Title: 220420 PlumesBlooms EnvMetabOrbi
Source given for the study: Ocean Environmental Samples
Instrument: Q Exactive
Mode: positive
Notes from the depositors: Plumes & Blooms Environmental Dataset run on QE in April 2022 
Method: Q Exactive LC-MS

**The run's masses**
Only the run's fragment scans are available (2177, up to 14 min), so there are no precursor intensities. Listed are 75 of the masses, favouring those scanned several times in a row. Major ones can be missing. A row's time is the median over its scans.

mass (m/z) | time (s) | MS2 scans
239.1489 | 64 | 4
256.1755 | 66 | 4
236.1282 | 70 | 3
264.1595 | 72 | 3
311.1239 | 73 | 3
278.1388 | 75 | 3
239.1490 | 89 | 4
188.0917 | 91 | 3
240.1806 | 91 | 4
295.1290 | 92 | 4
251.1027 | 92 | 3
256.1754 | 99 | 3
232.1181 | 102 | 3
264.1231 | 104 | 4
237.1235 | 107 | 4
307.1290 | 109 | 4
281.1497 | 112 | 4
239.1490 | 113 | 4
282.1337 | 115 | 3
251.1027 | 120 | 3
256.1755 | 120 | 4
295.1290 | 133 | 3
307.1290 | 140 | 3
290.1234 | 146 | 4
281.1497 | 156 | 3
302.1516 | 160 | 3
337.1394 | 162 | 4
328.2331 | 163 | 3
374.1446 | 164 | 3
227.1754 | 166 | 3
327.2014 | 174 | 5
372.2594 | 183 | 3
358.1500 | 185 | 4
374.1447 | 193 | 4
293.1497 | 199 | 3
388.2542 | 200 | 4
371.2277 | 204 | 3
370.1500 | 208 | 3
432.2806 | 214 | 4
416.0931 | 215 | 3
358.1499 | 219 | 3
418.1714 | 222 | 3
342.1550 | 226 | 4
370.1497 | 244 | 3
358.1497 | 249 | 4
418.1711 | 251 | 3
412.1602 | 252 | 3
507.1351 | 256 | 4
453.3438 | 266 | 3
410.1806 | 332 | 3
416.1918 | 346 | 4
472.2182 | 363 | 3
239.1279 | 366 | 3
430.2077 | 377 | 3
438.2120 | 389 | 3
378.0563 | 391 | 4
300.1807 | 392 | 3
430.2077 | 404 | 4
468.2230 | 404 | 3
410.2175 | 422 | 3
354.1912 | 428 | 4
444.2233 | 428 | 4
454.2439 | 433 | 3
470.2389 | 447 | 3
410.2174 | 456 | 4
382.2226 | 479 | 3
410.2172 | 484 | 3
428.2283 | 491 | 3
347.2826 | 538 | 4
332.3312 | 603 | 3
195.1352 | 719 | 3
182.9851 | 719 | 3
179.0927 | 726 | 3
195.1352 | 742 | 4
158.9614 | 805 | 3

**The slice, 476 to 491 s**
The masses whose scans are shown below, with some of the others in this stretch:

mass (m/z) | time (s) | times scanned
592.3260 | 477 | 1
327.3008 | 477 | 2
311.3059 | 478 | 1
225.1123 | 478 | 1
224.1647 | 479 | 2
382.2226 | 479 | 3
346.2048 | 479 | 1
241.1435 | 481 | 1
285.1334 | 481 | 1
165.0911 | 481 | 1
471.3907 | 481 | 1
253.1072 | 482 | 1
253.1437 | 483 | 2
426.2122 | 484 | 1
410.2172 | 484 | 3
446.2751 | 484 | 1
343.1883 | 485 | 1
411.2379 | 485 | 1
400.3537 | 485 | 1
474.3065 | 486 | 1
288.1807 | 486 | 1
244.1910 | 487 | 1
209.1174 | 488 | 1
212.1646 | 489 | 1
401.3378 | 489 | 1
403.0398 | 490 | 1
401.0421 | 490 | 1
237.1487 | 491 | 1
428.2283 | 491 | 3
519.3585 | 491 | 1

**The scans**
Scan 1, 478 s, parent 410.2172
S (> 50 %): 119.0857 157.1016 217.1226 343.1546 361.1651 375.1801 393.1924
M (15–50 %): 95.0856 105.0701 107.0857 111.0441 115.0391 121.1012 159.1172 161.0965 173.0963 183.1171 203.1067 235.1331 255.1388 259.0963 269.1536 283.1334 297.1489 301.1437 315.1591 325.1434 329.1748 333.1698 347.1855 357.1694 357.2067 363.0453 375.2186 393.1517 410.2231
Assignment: C21H32NO7+; most likely C21H28O7 as [M+NH4]+. No structure assigned. Estimated probability 0.99.
Fragment ions:
- 95.0856: C7H11+
- 105.0701: C8H9+
- 107.0857: C8H11+
- 111.0441: C6H7O2+
- 115.0391: C5H7O3+
- 119.0857: C9H11+
- 121.1012: C9H13+
- 157.1016: C12H13+
- 159.1172: C12H15+
- 161.0965: C11H13O+
- 173.0963: C12H13O+
- 183.1171: C14H15+
- 203.1067: C13H15O2+
- 217.1226: C14H17O2+
- 235.1331: C14H19O3+
- 269.1536: C18H21O2+
- 283.1334: C18H19O3+
- 297.1489: C19H21O3+
- 301.1437: C18H21O4+
- 315.1591: C19H23O4+
- 325.1434: C20H21O4+
- 329.1748: C20H25O4+
- 333.1698: C19H25O5+
- 343.1546: C20H23O5+
- 347.1855: C20H27O5+
- 357.1694: C21H25O5+
- 361.1651: C20H25O6+
- 375.1801: C21H27O6+

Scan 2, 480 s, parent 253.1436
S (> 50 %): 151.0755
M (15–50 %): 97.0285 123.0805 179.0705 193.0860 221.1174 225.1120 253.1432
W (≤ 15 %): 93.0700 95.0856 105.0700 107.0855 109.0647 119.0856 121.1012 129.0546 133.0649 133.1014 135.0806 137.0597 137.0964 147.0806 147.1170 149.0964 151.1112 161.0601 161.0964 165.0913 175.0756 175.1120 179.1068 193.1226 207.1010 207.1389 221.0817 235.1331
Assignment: C14H21O4+; most likely C14H20O4 as [M+H]+. No structure assigned. Estimated probability 0.85.
Fragment ions:
- 93.0700: C7H9+
- 95.0856: C7H11+
- 97.0285: C5H5O2+
- 105.0700: C8H9+
- 107.0855: C8H11+
- 109.0647: C7H9O+
- 119.0856: C9H11+
- 121.1012: C9H13+
- 123.0805: C8H11O+
- 129.0546: C6H9O3+
- 133.0649: C9H9O+
- 133.1014: C10H13+
- 135.0806: C9H11O+
- 137.0597: C8H9O2+
- 137.0964: C9H13O+
- 147.0806: C10H11O+
- 147.1170: C11H15+
- 149.0964: C10H13O+
- 151.0755: C9H11O2+
- 151.1112: C10H15O+
- 161.0964: C11H13O+
- 165.0913: C10H13O2+
- 175.0756: C11H11O2+
- 175.1120: C12H15O+
- 179.0705: C10H11O3+
- 179.1068: C11H15O2+
- 193.0860: C11H13O3+
- 193.1226: C12H17O2+
- 207.1010: C12H15O3+
- 207.1389: C13H19O2+
- 221.1174: C13H17O3+
- 225.1120: C12H17O4+
- 235.1331: C14H19O3+
- 253.1432: precursor

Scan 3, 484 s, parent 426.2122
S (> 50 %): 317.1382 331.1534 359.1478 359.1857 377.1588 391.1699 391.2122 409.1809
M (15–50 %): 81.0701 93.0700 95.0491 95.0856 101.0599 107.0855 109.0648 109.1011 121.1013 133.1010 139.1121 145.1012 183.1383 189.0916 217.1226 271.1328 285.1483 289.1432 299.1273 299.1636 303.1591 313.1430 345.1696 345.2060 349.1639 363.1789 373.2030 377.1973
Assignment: C21H32NO8+; most likely C21H28O8 as [M+NH4]+. No structure assigned. Estimated probability 0.94.
Fragment ions:
- 81.0701: C6H9+
- 93.0700: C7H9+
- 95.0491: C6H7O+
- 95.0856: C7H11+
- 101.0599: C5H9O2+
- 107.0855: C8H11+
- 109.0648: C7H9O+
- 109.1011: C8H13+
- 121.1013: C9H13+
- 133.1010: C10H13+
- 139.1121: C9H15O+
- 145.1012: C11H13+
- 183.1383: C11H19O2+
- 189.0916: C12H13O2+
- 217.1226: C14H17O2+
- 285.1483: C18H21O3+
- 289.1432: C17H21O4+
- 299.1273: C18H19O4+
- 299.1636: C19H23O3+
- 303.1591: C18H23O4+
- 313.1430: C19H21O4+
- 317.1382: C18H21O5+
- 331.1534: C19H23O5+
- 345.1696: C20H25O5+
- 349.1639: C19H25O6+
- 377.1588: C20H25O7+

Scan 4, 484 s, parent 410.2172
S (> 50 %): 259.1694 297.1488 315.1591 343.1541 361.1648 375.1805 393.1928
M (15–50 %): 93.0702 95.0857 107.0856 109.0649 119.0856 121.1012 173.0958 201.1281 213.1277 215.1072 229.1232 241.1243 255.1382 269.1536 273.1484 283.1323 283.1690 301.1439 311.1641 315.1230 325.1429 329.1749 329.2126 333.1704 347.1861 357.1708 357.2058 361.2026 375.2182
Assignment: C21H32NO7+; most likely C21H28O7 as [M+NH4]+. No structure assigned. Estimated probability 0.94.
Fragment ions:
- 93.0702: C7H9+
- 95.0857: C7H11+
- 107.0856: C8H11+
- 109.0649: C7H9O+
- 119.0856: C9H11+
- 121.1012: C9H13+
- 173.0958: C12H13O+
- 201.1281: C14H17O+
- 213.1277: C15H17O+
- 215.1072: C14H15O2+
- 229.1232: C15H17O2+
- 259.1694: C17H23O2+
- 269.1536: C18H21O2+
- 273.1484: C17H21O3+
- 283.1323: C18H19O3+
- 283.1690: C19H23O2+
- 297.1488: C19H21O3+
- 301.1439: C18H21O4+
- 311.1641: C20H23O3+
- 315.1230: C18H19O5+
- 315.1591: C19H23O4+
- 325.1429: C20H21O4+
- 329.1749: C20H25O4+
- 333.1704: C19H25O5+
- 343.1541: C20H23O5+
- 347.1861: C20H27O5+
- 357.1708: C21H25O5+
- 361.1648: C20H25O6+
- 375.1805: C21H27O6+

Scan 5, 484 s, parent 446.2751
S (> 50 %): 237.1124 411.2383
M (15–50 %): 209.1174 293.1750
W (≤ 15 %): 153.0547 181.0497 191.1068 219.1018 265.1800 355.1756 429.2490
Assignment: C22H40NO8+; most likely C22H36O8 as [M+NH4]+. No structure assigned. Estimated probability 0.81.
Fragment ions:
- 181.0497: C9H9O4+
- 191.1068: C12H15O2+
- 209.1174: C12H17O3+
- 219.1018: C13H15O3+
- 237.1124: C13H17O4+
- 411.2383: C22H35O7+

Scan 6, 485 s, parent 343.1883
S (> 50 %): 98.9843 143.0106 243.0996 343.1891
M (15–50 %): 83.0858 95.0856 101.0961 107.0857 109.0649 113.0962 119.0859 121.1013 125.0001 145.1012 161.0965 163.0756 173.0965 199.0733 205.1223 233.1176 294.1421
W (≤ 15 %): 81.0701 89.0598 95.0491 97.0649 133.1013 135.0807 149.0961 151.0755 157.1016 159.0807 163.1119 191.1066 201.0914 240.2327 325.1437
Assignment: C14H32O7P+; most likely C14H31O7P as [M+H]+. No structure assigned. Estimated probability 0.74.
Chance of each structure for C14H31O7P [M+H]+:
- bis(2-butoxyethyl) 2-hydroxyethyl phosphate, CCCCOCCOP(=O)(OCCO)OCCOCCCC: 0.18
- none of these: 0.82
Fragment ions:
- 81.0701: C6H9+
- 83.0858: C6H11+
- 89.0598: C4H9O2+
- 95.0491: C6H7O+
- 95.0856: C7H11+
- 97.0649: C6H9O+
- 98.9843: H4O4P+
- 101.0961: C6H13O+
- 107.0857: C8H11+
- 109.0649: C7H9O+
- 113.0962: C7H13O+
- 119.0859: C9H11+
- 121.1013: C9H13+
- 125.0001: C2H6O4P+
- 133.1013: C10H13+
- 135.0807: C9H11O+
- 143.0106: C2H8O5P+
- 145.1012: C11H13+
- 149.0961: C10H13O+
- 151.0755: C9H11O2+
- 157.1016: C12H13+
- 159.0807: C11H11O+
- 161.0965: C11H13O+
- 163.0756: C10H11O2+
- 163.1119: C11H15O+
- 173.0965: C12H13O+
- 191.1066: C12H15O2+
- 199.0733: C6H16O5P+
- 205.1223: C13H17O2+
- 243.0996: C8H20O6P+
- 343.1891: precursor

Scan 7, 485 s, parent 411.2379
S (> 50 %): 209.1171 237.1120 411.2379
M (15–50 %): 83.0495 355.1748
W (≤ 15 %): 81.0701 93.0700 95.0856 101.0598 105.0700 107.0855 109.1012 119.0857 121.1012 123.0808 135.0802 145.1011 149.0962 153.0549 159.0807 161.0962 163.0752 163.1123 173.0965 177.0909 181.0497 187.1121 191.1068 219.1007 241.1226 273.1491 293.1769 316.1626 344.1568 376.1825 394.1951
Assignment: Elutes with scan 5, and together they fit one molecule, C22H36O8, as [M+NH4]+ there and [M+H-H2O]+ here. So this ion is probably C22H35O7+.
Fragment ions:
- 81.0701: C6H9+
- 83.0495: C5H7O+
- 93.0700: C7H9+
- 95.0856: C7H11+
- 101.0598: C5H9O2+
- 105.0700: C8H9+
- 107.0855: C8H11+
- 109.1012: C8H13+
- 119.0857: C9H11+
- 121.1012: C9H13+
- 123.0808: C8H11O+
- 135.0802: C9H11O+
- 145.1011: C11H13+
- 149.0962: C10H13O+
- 153.0549: C8H9O3+
- 159.0807: C11H11O+
- 161.0962: C11H13O+
- 163.0752: C10H11O2+
- 163.1123: C11H15O+
- 173.0965: C12H13O+
- 177.0909: C11H13O2+
- 181.0497: C9H9O4+
- 187.1121: C13H15O+
- 191.1068: C12H15O2+
- 209.1171: C12H17O3+
- 237.1120: C13H17O4+
- 355.1748: C18H27O7+
- 411.2379: precursor

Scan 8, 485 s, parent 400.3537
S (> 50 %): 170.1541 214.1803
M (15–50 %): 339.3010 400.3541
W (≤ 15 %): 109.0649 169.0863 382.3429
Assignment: C22H46N3O3+; most likely C22H45N3O3 as [M+H]+. No structure assigned. Estimated probability 0.96. Class: Fatty Acyls.
Chance of each structure for C22H45N3O3 [M+H]+:
- CCCCCCCC(=O)NCCN(CCO)CCNC(=O)CCCCCCC: 0.21
- CCCCCCCC(=O)NCCNCCN(CCO)C(=O)CCCCCCC (in silico): 0.03
- none of these: 0.76
Fragment ions:
- 109.0649: C7H9O+
- 169.0863: C9H13O3+
- 170.1541: C10H20NO+
- 214.1803: C12H24NO2+
- 339.3010: C20H39N2O2+
- 400.3541: precursor

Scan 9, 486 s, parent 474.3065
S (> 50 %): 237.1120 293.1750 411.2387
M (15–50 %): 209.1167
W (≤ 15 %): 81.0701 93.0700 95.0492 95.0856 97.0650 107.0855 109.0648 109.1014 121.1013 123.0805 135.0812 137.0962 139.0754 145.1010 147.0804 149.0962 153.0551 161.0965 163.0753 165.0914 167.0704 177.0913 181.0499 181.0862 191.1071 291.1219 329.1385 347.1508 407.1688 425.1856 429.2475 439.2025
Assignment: Tentative composition C24H44NO8+. The call may need more than this one scan. Estimated probability 0.66.
Fragment ions:
- 81.0701: C6H9+
- 93.0700: C7H9+
- 95.0492: C6H7O+
- 95.0856: C7H11+
- 97.0650: C6H9O+
- 107.0855: C8H11+
- 109.0648: C7H9O+
- 109.1014: C8H13+
- 121.1013: C9H13+
- 123.0805: C8H11O+
- 135.0812: C9H11O+
- 137.0962: C9H13O+
- 139.0754: C8H11O2+
- 145.1010: C11H13+
- 147.0804: C10H11O+
- 149.0962: C10H13O+
- 153.0551: C8H9O3+
- 161.0965: C11H13O+
- 163.0753: C10H11O2+
- 165.0914: C10H13O2+
- 167.0704: C9H11O3+
- 177.0913: C11H13O2+
- 181.0499: C9H9O4+
- 181.0862: C10H13O3+
- 191.1071: C12H15O2+
- 209.1167: C12H17O3+
- 237.1120: C13H17O4+
- 411.2387: C22H35O7+
- 429.2475: C22H37O8+

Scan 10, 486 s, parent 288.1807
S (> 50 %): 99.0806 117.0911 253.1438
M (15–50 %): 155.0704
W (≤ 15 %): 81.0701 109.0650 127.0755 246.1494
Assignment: Ion formula C14H26NO5+; adduct and structure open. Estimated probability 1.00.
Fragment ions:
- 81.0701: C6H9+
- 99.0806: C6H11O+
- 109.0650: C7H9O+
- 117.0911: C6H13O2+
- 127.0755: C7H11O2+
- 155.0704: C8H11O3+
- 253.1438: C14H21O4+

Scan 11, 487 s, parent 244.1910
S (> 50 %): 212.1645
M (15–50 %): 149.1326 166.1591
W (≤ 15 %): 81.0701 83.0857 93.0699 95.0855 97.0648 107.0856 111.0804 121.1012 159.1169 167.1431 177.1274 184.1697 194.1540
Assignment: C13H26NO3+; most likely C13H25NO3 as [M+H]+. No structure assigned. Estimated probability 1.00. Class: Fatty Acyls.
Fragment ions:
- 81.0701: C6H9+
- 83.0857: C6H11+
- 93.0699: C7H9+
- 107.0856: C8H11+
- 121.1012: C9H13+
- 149.1326: C11H17+
- 159.1169: C12H15+
- 166.1591: C11H20N+
- 167.1431: C11H19O+
- 177.1274: C12H17O+
- 184.1697: C11H22NO+
- 194.1540: C12H20NO+
- 212.1645: C12H22NO2+

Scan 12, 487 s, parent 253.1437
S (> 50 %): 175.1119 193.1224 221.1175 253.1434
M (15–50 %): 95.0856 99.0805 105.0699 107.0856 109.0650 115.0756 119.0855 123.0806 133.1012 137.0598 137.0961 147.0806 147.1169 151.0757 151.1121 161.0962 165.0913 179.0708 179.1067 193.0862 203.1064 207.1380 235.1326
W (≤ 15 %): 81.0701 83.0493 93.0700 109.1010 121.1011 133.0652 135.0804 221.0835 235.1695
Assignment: Ion formula C14H21O4+; adduct and structure open. Estimated probability 1.00.
Fragment ions:
- 81.0701: C6H9+
- 83.0493: C5H7O+
- 93.0700: C7H9+
- 95.0856: C7H11+
- 99.0805: C6H11O+
- 105.0699: C8H9+
- 107.0856: C8H11+
- 109.0650: C7H9O+
- 109.1010: C8H13+
- 115.0756: C6H11O2+
- 119.0855: C9H11+
- 121.1011: C9H13+
- 123.0806: C8H11O+
- 133.0652: C9H9O+
- 133.1012: C10H13+
- 135.0804: C9H11O+
- 137.0598: C8H9O2+
- 137.0961: C9H13O+
- 147.0806: C10H11O+
- 147.1169: C11H15+
- 151.0757: C9H11O2+
- 151.1121: C10H15O+
- 161.0962: C11H13O+
- 165.0913: C10H13O2+
- 175.1119: C12H15O+
- 179.0708: C10H11O3+
- 179.1067: C11H15O2+
- 193.0862: C11H13O3+
- 193.1224: C12H17O2+
- 203.1064: C13H15O2+
- 207.1380: C13H19O2+
- 221.1175: C13H17O3+
- 235.1326: C14H19O3+
- 253.1434: precursor

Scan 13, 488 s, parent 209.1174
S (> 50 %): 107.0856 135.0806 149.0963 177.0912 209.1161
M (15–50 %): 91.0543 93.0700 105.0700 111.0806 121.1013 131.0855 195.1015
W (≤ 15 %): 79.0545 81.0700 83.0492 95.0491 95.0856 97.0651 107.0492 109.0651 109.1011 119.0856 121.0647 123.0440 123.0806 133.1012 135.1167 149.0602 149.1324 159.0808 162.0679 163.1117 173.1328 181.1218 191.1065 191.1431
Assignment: Ion formula C12H17O3+; adduct and structure open. Estimated probability 1.00.
Fragment ions:
- 79.0545: C6H7+
- 81.0700: C6H9+
- 83.0492: C5H7O+
- 91.0543: C7H7+
- 93.0700: C7H9+
- 95.0491: C6H7O+
- 95.0856: C7H11+
- 97.0651: C6H9O+
- 105.0700: C8H9+
- 107.0492: C7H7O+
- 107.0856: C8H11+
- 109.0651: C7H9O+
- 109.1011: C8H13+
- 111.0806: C7H11O+
- 119.0856: C9H11+
- 121.0647: C8H9O+
- 121.1013: C9H13+
- 123.0440: C7H7O2+
- 123.0806: C8H11O+
- 131.0855: C10H11+
- 133.1012: C10H13+
- 135.0806: C9H11O+
- 135.1167: C10H15+
- 149.0602: C9H9O2+
- 149.0963: C10H13O+
- 159.0808: C11H11O+
- 163.1117: C11H15O+
- 177.0912: C11H13O2+
- 181.1218: C11H17O2+
- 191.1065: C12H15O2+
- 195.1015: C11H15O3+
- 209.1161: precursor

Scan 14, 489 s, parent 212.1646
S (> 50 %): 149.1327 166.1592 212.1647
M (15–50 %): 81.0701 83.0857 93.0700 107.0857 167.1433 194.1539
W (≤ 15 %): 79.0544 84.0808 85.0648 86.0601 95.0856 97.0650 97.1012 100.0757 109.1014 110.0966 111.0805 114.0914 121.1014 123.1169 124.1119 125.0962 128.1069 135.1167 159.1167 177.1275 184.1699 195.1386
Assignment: Ion formula C12H22NO2+; adduct and structure open. Estimated probability 1.00.
Fragment ions:
- 79.0544: C6H7+
- 81.0701: C6H9+
- 83.0857: C6H11+
- 86.0601: C4H8NO+
- 93.0700: C7H9+
- 95.0856: C7H11+
- 97.0650: C6H9O+
- 97.1012: C7H13+
- 100.0757: C5H10NO+
- 107.0857: C8H11+
- 109.1014: C8H13+
- 110.0966: C7H12N+
- 111.0805: C7H11O+
- 114.0914: C6H12NO+
- 121.1014: C9H13+
- 123.1169: C9H15+
- 125.0962: C8H13O+
- 128.1069: C7H14NO+
- 135.1167: C10H15+
- 149.1327: C11H17+
- 159.1167: C12H15+
- 166.1592: C11H20N+
- 167.1433: C11H19O+
- 177.1275: C12H17O+
- 184.1699: C11H22NO+
- 194.1539: C12H20NO+
- 212.1647: precursor

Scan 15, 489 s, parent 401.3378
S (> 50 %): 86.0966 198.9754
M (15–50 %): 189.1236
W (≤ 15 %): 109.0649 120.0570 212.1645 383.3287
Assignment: Tentative composition C22H45N2O4+. The call may need more than this one scan. Estimated probability 0.57.
Chance of each structure for C22H44N2O4 [M+H]+:
- CCCCCCCCCCCCCCCC(=O)NCCN(CCO)CC(=O)O: 0.29
- none of these: 0.71
Fragment ions:
- 86.0966: C5H12N+
- 109.0649: C7H9O+
- 120.0570: C8H8O+•
- 189.1236: C8H17N2O3+
- 212.1645: C12H22NO2+

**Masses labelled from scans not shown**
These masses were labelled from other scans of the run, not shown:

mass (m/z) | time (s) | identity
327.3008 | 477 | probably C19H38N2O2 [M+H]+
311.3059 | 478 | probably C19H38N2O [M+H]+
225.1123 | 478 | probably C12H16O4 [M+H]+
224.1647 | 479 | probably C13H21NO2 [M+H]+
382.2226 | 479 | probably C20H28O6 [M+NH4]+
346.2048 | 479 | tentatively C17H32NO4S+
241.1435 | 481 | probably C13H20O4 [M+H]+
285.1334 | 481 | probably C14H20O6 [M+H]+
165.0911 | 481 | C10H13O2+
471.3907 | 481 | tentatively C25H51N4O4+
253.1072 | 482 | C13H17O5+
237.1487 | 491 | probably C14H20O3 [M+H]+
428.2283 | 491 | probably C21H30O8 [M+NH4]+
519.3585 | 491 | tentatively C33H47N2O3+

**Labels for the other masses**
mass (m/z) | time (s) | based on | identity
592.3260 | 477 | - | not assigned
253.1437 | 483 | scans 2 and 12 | probably C14H20O4 [M+H]+
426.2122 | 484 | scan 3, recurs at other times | probably C21H28O8 [M+NH4]+ (perhaps background, or a peak's tail)
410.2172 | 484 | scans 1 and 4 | probably C21H28O7 [M+NH4]+
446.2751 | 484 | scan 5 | probably C22H36O8 [M+NH4]+
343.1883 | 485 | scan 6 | probably C14H31O7P [M+H]+
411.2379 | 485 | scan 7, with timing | probably [M+H-H2O]+ of the molecule that gives 446.2751 (C22H36O8)
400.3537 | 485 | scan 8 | probably C22H45N3O3 [M+H]+
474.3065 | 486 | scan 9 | tentatively C24H44NO8+
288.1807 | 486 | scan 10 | C14H26NO5+
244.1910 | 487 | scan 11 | probably C13H25NO3 [M+H]+
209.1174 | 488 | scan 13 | C12H17O3+
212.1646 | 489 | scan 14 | C12H22NO2+
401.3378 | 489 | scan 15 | tentatively C22H45N2O4+
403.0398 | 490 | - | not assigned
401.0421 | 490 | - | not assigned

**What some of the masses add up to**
- At 484 s, 2 masses probably come from one molecule, C22H36O8: 446.2751 [M+NH4]+ and 411.2379 [M+H-H2O]+.